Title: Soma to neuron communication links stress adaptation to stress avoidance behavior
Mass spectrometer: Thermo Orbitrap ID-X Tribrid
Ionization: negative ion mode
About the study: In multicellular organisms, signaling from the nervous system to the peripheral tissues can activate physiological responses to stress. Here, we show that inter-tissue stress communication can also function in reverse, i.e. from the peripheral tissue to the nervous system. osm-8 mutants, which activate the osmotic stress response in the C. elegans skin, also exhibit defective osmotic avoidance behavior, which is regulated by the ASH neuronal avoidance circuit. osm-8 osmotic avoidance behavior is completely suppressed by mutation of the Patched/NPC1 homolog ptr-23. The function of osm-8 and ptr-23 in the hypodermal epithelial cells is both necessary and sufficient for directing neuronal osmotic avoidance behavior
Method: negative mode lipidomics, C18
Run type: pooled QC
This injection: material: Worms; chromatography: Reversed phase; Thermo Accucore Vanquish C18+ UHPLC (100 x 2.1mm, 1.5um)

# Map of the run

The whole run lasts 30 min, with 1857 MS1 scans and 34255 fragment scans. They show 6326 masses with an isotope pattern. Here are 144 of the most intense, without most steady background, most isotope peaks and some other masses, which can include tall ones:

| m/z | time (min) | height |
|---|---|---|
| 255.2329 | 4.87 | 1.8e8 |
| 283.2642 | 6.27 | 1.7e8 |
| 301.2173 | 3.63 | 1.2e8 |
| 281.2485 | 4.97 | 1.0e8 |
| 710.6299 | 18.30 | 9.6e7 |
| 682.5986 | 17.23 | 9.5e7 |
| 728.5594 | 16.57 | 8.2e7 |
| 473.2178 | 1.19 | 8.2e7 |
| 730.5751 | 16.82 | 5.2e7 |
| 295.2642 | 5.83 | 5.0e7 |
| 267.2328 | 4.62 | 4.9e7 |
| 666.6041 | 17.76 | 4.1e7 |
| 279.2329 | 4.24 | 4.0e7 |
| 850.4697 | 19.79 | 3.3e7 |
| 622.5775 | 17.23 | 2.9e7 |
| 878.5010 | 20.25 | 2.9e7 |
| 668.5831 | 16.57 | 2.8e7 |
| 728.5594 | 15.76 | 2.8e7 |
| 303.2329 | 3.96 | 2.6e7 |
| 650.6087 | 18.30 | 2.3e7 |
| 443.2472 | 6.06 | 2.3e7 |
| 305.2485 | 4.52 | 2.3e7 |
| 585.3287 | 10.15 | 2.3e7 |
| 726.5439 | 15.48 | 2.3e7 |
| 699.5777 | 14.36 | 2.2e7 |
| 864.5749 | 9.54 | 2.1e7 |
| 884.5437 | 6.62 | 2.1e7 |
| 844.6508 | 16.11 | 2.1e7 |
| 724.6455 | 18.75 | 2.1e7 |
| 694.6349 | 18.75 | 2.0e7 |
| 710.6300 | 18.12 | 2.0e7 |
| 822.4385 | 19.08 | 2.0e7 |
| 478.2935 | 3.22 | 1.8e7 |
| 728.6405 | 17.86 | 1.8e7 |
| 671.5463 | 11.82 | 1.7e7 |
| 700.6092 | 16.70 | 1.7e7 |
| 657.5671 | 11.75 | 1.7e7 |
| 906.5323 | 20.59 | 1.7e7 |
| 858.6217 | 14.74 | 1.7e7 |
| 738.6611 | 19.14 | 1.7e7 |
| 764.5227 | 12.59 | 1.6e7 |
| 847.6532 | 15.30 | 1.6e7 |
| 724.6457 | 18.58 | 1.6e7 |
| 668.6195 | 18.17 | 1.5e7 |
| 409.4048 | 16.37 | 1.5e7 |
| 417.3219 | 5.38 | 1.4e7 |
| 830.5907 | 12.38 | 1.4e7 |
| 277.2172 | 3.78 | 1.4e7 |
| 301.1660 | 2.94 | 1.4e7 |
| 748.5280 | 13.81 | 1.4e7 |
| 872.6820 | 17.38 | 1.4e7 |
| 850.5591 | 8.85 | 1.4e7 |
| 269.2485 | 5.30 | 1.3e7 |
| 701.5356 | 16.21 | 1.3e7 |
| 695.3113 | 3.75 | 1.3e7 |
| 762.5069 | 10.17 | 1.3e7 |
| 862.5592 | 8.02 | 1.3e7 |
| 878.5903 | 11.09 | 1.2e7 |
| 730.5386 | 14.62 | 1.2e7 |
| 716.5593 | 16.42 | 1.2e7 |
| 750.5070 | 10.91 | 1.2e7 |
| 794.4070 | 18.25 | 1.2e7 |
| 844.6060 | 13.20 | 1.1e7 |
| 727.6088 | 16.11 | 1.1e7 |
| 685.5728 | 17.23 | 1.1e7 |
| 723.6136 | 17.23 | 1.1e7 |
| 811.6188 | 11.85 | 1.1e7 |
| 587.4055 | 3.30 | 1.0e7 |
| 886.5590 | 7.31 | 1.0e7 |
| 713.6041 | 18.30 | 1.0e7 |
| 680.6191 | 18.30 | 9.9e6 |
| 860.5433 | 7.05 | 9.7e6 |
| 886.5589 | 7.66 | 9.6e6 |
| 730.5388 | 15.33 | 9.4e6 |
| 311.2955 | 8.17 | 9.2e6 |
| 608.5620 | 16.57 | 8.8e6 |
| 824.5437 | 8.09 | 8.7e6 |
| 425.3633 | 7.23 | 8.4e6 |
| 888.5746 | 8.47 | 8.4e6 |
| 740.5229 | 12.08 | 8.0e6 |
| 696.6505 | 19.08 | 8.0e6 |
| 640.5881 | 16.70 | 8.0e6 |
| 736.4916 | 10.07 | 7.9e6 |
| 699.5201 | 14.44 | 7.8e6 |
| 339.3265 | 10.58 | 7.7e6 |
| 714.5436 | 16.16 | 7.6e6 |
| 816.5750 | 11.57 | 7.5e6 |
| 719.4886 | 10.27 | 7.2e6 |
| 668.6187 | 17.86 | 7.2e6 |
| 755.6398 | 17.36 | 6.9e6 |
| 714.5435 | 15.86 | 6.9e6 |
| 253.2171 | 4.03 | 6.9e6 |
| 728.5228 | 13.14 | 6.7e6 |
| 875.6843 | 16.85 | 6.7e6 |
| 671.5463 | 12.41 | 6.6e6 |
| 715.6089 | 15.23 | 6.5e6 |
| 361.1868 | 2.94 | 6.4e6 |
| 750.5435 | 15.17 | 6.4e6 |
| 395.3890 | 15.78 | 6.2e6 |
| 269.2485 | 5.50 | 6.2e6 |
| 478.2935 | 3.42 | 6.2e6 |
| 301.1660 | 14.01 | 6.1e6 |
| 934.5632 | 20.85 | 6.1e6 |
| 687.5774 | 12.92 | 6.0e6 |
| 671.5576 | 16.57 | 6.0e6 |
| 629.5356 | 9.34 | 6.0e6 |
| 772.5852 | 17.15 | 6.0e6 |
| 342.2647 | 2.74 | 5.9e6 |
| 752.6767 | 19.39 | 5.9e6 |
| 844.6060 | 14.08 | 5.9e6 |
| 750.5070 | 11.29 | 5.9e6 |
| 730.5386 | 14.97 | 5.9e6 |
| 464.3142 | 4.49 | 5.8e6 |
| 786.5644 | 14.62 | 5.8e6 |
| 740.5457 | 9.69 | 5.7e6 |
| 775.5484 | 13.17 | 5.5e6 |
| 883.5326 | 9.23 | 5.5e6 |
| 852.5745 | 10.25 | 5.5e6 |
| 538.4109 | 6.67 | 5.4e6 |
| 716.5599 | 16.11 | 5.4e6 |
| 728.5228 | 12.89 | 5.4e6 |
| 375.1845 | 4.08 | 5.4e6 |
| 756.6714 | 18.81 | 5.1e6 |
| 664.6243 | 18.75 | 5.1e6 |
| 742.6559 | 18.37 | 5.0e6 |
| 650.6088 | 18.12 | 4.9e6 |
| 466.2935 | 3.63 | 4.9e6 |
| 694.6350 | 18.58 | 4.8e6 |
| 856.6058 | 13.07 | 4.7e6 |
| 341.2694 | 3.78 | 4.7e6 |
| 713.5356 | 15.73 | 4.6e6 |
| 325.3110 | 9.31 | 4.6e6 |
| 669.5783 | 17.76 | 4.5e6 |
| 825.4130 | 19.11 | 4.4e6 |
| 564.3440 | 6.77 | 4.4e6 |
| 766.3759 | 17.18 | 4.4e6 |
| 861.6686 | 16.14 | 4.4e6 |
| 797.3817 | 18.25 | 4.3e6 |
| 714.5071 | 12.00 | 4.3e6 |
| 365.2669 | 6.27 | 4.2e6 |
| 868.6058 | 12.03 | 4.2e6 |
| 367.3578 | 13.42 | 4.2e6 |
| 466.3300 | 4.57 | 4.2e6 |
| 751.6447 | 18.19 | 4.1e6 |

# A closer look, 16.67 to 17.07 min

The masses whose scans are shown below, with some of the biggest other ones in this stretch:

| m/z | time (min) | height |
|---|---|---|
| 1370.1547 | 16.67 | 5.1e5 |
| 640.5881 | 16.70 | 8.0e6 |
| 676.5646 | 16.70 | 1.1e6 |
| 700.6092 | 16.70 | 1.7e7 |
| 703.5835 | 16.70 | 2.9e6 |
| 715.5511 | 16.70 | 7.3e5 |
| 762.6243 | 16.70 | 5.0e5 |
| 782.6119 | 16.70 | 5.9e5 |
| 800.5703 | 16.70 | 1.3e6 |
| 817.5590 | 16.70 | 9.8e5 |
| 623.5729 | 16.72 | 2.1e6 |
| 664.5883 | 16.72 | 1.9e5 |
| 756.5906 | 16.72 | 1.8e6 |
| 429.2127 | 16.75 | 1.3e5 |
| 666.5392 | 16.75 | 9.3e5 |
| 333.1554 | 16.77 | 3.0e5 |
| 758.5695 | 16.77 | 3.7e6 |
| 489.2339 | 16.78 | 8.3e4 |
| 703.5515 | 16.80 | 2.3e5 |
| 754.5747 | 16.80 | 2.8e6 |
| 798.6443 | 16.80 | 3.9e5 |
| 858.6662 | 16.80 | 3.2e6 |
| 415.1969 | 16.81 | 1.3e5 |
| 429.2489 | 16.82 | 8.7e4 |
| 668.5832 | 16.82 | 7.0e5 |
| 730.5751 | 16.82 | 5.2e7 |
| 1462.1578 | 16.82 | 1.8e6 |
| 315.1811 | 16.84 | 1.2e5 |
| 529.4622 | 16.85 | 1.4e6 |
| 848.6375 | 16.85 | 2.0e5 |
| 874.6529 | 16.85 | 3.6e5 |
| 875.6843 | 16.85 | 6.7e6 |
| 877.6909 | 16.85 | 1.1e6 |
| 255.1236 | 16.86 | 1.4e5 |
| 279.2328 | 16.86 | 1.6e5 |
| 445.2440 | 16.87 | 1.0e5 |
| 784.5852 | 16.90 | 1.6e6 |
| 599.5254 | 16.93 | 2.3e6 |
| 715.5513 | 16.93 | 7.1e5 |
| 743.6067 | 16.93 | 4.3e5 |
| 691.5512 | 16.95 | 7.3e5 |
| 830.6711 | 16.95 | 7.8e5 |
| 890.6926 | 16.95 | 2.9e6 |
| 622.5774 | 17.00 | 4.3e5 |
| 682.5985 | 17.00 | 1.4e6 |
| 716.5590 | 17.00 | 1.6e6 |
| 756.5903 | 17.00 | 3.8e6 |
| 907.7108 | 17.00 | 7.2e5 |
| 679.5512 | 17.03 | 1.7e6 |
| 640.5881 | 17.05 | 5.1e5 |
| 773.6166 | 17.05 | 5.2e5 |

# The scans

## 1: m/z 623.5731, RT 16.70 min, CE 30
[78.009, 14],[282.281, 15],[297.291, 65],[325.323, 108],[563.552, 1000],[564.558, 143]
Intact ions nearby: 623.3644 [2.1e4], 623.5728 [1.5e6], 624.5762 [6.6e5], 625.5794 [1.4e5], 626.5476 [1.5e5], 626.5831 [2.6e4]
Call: Likely formula C36H72N2O2 ([M+CH3COO]-, ion C38H75N2O4-).
Structure candidates for C36H72N2O2 [M+CH3COO]-, most likely first: N-[2-(hexadecanoylamino)ethyl]octadecanamide, CCCCCCCCCCCCCCCCCC(=O)NCCNC(=O)CCCCCCCCCCCCCCC (0.12); not listed (0.88)
Peak assignments: 297.291 C18H37N2O-; 325.323 C20H41N2O-; 563.552 C36H71N2O2- loss of C2H4O2

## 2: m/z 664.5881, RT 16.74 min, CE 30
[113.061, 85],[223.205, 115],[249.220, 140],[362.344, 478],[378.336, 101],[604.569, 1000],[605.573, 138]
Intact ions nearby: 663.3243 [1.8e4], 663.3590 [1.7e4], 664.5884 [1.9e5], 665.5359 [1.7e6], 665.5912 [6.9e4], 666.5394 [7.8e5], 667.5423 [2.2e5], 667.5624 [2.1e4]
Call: Likely formula C39H75NO3 ([M+CH3COO]-, ion C41H78NO5-). Likely class: Sphingolipids.
Peak assignments: 113.061 C6H9O2-; 362.344 C24H44NO-; 604.569 C39H74NO3- loss of C2H4O2

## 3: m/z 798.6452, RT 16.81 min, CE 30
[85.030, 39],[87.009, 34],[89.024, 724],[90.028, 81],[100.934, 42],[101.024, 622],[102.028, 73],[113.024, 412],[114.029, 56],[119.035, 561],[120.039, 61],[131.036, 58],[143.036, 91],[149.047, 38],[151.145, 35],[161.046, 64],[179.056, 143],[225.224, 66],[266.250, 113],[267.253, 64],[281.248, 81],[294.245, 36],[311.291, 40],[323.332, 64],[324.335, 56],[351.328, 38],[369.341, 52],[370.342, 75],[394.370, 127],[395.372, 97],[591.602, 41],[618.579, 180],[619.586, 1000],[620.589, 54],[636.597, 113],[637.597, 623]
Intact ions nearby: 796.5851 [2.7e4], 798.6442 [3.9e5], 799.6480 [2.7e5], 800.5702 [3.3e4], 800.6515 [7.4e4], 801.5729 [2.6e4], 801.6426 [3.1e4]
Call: Ion formula C46H88NO9-; adduct and structure open.
Peak assignments: 89.024 C3H5O3-; 101.024 C4H5O3-; 113.024 C5H5O3-; 119.035 C4H7O4-; 143.036 C6H7O4-; 161.046 C6H9O5-; 179.056 C6H11O6-; 266.250 C17H32NO-; 281.248 C18H33O2-; 323.332 C22H43O-

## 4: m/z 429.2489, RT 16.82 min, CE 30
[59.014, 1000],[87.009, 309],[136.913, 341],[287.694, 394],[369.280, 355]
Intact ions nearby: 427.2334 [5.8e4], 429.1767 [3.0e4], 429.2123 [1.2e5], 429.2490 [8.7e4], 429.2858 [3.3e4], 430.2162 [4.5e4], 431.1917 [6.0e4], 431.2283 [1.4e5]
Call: Tentative composition C22H37O8-. The spectrum may be mixed.
Peak assignments: 59.014 C2H3O2-; 87.009 C3H3O3-

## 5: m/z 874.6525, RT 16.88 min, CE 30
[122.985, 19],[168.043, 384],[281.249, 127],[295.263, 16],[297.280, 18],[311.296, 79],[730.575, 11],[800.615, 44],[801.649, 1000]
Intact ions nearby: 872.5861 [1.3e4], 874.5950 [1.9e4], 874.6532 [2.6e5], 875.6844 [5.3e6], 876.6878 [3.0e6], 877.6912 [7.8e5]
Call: Ion formula C48H93NO10P-; adduct and structure open.

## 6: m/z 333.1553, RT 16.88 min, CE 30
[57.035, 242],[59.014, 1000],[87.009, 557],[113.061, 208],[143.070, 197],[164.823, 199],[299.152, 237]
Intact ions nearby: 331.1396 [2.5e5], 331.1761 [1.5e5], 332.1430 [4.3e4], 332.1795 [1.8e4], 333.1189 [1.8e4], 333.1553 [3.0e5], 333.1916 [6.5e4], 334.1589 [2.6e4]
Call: Tentative composition C15H25O8-.
Peak assignments: 57.035 C3H5O-; 59.014 C2H3O2-; 87.009 C3H3O3-; 113.061 C6H9O2-; 143.070 C7H11O3-

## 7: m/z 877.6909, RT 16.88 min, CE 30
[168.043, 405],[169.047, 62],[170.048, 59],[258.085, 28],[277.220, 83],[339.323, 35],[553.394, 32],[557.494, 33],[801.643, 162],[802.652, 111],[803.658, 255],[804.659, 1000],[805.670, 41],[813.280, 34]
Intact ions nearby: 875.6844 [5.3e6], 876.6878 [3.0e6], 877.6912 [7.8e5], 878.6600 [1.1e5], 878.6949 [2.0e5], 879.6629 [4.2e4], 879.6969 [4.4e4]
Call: Tentative composition C48H96N2O9P-. The selected precursor is its M+2 isotope peak.

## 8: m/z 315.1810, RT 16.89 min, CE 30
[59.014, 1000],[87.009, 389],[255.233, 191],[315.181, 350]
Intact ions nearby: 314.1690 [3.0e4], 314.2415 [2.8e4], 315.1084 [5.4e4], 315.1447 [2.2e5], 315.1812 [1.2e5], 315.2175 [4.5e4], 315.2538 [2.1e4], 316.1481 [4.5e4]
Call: Tentative composition C16H27O6-. The spectrum may be mixed.
Peak assignments: 59.014 C2H3O2-; 87.009 C3H3O3-; 315.181 precursor

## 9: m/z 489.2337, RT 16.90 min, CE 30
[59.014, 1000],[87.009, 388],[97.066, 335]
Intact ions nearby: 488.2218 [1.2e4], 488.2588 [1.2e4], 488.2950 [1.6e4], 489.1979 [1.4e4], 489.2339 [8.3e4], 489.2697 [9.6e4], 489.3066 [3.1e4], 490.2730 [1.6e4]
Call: Tentative composition C23H37O11-. The spectrum may be mixed.
Peak assignments: 59.014 C2H3O2-; 87.009 C3H3O3-; 97.066 C6H9O-

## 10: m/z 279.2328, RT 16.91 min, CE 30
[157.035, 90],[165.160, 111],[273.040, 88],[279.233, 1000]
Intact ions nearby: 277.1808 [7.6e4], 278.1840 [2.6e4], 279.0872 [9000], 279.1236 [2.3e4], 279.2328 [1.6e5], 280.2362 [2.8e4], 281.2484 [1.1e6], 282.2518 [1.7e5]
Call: Tentative composition C18H31O2-. This scan alone may not settle the call.

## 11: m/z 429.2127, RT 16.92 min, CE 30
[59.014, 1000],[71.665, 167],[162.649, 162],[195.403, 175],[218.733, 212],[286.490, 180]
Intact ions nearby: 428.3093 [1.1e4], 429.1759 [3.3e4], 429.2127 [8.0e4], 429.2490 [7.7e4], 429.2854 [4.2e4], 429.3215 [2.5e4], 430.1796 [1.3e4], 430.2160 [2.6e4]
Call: Tentative composition C21H33O9-. This scan alone may not settle the call. The spectrum may be mixed.
Peak assignments: 59.014 C2H3O2-

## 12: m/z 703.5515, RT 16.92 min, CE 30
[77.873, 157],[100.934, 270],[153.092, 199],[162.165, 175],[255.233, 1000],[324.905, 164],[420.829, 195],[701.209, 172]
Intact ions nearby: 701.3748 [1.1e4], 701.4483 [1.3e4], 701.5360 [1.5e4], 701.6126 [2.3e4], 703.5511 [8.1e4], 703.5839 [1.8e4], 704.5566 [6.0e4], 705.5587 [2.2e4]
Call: Tentative composition C43H75O7-. This scan alone may not settle the call.
Peak assignments: 153.092 C9H13O2-; 255.233 C16H31O2-

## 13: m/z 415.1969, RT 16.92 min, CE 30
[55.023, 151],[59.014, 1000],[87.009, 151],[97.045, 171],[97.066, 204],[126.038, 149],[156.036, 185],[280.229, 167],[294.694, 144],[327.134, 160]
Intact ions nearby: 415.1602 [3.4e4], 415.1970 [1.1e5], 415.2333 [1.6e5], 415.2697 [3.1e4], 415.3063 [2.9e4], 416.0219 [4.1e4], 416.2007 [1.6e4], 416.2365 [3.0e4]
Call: Ion formula C20H31O9-; adduct and structure open. This scan alone may not settle the call. The spectrum may be mixed.
Peak assignments: 59.014 C2H3O2-; 87.009 C3H3O3-; 97.066 C6H9O-

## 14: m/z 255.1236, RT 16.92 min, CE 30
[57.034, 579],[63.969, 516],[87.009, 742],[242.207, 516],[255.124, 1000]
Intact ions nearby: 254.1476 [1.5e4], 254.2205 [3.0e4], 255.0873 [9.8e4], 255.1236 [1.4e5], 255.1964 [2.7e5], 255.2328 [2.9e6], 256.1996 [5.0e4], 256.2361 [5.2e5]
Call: Tentative composition C13H19O5-. The spectrum may be mixed.
Peak assignments: 57.034 C3H5O-; 87.009 C3H3O3-; 255.124 precursor

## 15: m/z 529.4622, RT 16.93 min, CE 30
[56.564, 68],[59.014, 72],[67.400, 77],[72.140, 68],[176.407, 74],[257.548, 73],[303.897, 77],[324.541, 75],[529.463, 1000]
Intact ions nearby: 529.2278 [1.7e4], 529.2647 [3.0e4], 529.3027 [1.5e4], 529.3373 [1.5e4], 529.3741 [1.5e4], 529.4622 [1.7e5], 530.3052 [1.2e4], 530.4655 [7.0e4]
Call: Tentative composition C35H61O3-. This scan alone may not settle the call.

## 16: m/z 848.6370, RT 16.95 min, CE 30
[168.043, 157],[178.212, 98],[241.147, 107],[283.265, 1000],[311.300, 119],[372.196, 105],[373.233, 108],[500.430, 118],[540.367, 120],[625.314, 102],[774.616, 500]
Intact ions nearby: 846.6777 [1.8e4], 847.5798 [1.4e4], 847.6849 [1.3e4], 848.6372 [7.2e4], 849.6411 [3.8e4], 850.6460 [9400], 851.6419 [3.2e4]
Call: Probably PC 37:0, C45H90NO8P, as [M+HCOO]-.
Peak assignments: 168.043 C4H11NO4P-; 241.147 C16H19NO-•; 283.265 C18H35O2-; 540.367 C26H55NO8P-

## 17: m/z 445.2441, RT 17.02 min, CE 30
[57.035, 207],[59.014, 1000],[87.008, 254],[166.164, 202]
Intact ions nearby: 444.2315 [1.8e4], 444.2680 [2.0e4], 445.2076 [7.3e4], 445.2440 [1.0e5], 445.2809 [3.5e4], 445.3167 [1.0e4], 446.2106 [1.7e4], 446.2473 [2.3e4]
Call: Ion formula C22H37O9-; adduct and structure open.
Peak assignments: 57.035 C3H5O-; 59.014 C2H3O2-; 87.008 C3H3O3-

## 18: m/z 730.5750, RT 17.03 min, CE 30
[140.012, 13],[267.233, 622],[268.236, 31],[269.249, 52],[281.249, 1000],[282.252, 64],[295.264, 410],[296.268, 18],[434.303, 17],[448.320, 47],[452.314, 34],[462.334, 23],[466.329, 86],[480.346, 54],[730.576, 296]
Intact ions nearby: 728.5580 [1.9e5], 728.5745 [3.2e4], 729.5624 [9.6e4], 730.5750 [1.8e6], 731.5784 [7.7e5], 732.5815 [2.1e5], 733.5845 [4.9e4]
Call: Ion formula C41H81NO7P-; adduct and structure open.
Peak assignments: 267.233 C17H31O2-; 269.249 C17H33O2-; 281.249 C18H33O2-; 295.264 C19H35O2-; 448.320 C23H47NO5P-; 466.329 C23H49NO6P-; 480.346 C24H51NO6P-; 730.576 precursor

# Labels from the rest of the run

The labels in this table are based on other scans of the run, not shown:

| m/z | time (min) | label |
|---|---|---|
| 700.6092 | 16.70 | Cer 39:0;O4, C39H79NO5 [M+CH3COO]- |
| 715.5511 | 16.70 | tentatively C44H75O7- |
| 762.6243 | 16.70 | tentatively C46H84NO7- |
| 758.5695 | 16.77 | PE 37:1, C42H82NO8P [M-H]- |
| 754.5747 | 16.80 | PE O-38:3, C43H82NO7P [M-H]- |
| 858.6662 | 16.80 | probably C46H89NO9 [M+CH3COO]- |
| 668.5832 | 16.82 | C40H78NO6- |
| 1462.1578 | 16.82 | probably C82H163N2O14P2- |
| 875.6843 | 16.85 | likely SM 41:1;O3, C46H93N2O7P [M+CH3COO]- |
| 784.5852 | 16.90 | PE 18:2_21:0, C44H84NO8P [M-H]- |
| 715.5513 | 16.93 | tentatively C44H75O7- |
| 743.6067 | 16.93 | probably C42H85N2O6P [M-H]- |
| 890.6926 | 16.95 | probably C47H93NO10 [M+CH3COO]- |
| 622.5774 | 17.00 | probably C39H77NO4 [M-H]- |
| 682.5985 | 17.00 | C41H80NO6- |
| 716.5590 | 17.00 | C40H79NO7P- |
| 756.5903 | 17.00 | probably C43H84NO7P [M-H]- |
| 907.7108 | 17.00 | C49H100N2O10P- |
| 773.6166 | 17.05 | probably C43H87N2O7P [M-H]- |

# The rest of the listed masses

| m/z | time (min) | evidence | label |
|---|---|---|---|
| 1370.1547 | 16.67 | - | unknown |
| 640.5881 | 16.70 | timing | probably [M-H]- of the molecule that gives 700.6092 (Cer 39:0;O4) |
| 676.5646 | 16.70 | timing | probably [M+Cl]- of the molecule that gives 700.6092 (Cer 39:0;O4) |
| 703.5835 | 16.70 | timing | probably [M+NO3]- of the molecule that gives 700.6092 (Cer 39:0;O4) |
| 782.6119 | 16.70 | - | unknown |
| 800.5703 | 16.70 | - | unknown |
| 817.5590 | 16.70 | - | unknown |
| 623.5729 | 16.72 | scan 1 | probably C36H72N2O2 [M+CH3COO]- |
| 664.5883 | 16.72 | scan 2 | probably C39H75NO3 [M+CH3COO]- |
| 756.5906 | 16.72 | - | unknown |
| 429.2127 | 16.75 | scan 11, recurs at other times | tentatively C21H33O9- (the spectrum may be mixed) (perhaps background, or a peak's tail) |
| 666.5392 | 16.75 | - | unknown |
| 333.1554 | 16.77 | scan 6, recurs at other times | tentatively C15H25O8- (perhaps background, or a peak's tail) |
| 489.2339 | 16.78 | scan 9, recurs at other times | tentatively C23H37O11- (the spectrum may be mixed) (perhaps background, or a peak's tail) |
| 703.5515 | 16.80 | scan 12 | tentatively C43H75O7- |
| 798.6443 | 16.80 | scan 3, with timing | probably [M-H]- of the molecule that gives 858.6662 (C46H89NO9) |
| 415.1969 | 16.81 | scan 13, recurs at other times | probably C20H31O9- (the spectrum may be mixed) (perhaps background, or a peak's tail) |
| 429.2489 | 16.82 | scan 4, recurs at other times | tentatively C22H37O8- (the spectrum may be mixed) (perhaps background, or a peak's tail) |
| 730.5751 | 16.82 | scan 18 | C41H81NO7P- |
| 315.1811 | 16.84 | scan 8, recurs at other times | tentatively C16H27O6- (the spectrum may be mixed) (perhaps background, or a peak's tail) |
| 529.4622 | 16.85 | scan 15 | tentatively C35H61O3- |
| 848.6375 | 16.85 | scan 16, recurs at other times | likely PC 37:0, C45H90NO8P [M+HCOO]- (perhaps background, or a peak's tail) |
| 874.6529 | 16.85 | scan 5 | probably C48H93NO10P- |
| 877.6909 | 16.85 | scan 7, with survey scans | probably an isotope peak of 875.6843 |
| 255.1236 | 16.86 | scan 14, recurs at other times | tentatively C13H19O5- (the spectrum may be mixed) (perhaps background, or a peak's tail) |
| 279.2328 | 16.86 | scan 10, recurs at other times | tentatively C18H31O2- (perhaps background, or a peak's tail) |
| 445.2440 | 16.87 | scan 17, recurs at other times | C22H37O9- (perhaps background, or a peak's tail) |
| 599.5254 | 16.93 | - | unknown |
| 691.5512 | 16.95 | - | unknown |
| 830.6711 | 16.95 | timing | probably [M-H]- of the molecule that gives 890.6926 (C47H93NO10) |
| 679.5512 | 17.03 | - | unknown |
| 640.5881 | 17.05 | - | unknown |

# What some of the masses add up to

- At 16.70 min, 4 masses probably come from one molecule, Cer 39:0;O4 (C39H79NO5): 700.6092 [M+CH3COO]-, 640.5881 [M-H]-, 676.5646 [M+Cl]- and 703.5835 [M+NO3]-.
- At 16.80 min, 2 masses probably come from one molecule, C46H89NO9: 858.6662 [M+CH3COO]- and 798.6443 [M-H]-.
- At 16.95 min, 2 masses probably come from one molecule, C47H93NO10: 890.6926 [M+CH3COO]- and 830.6711 [M-H]-.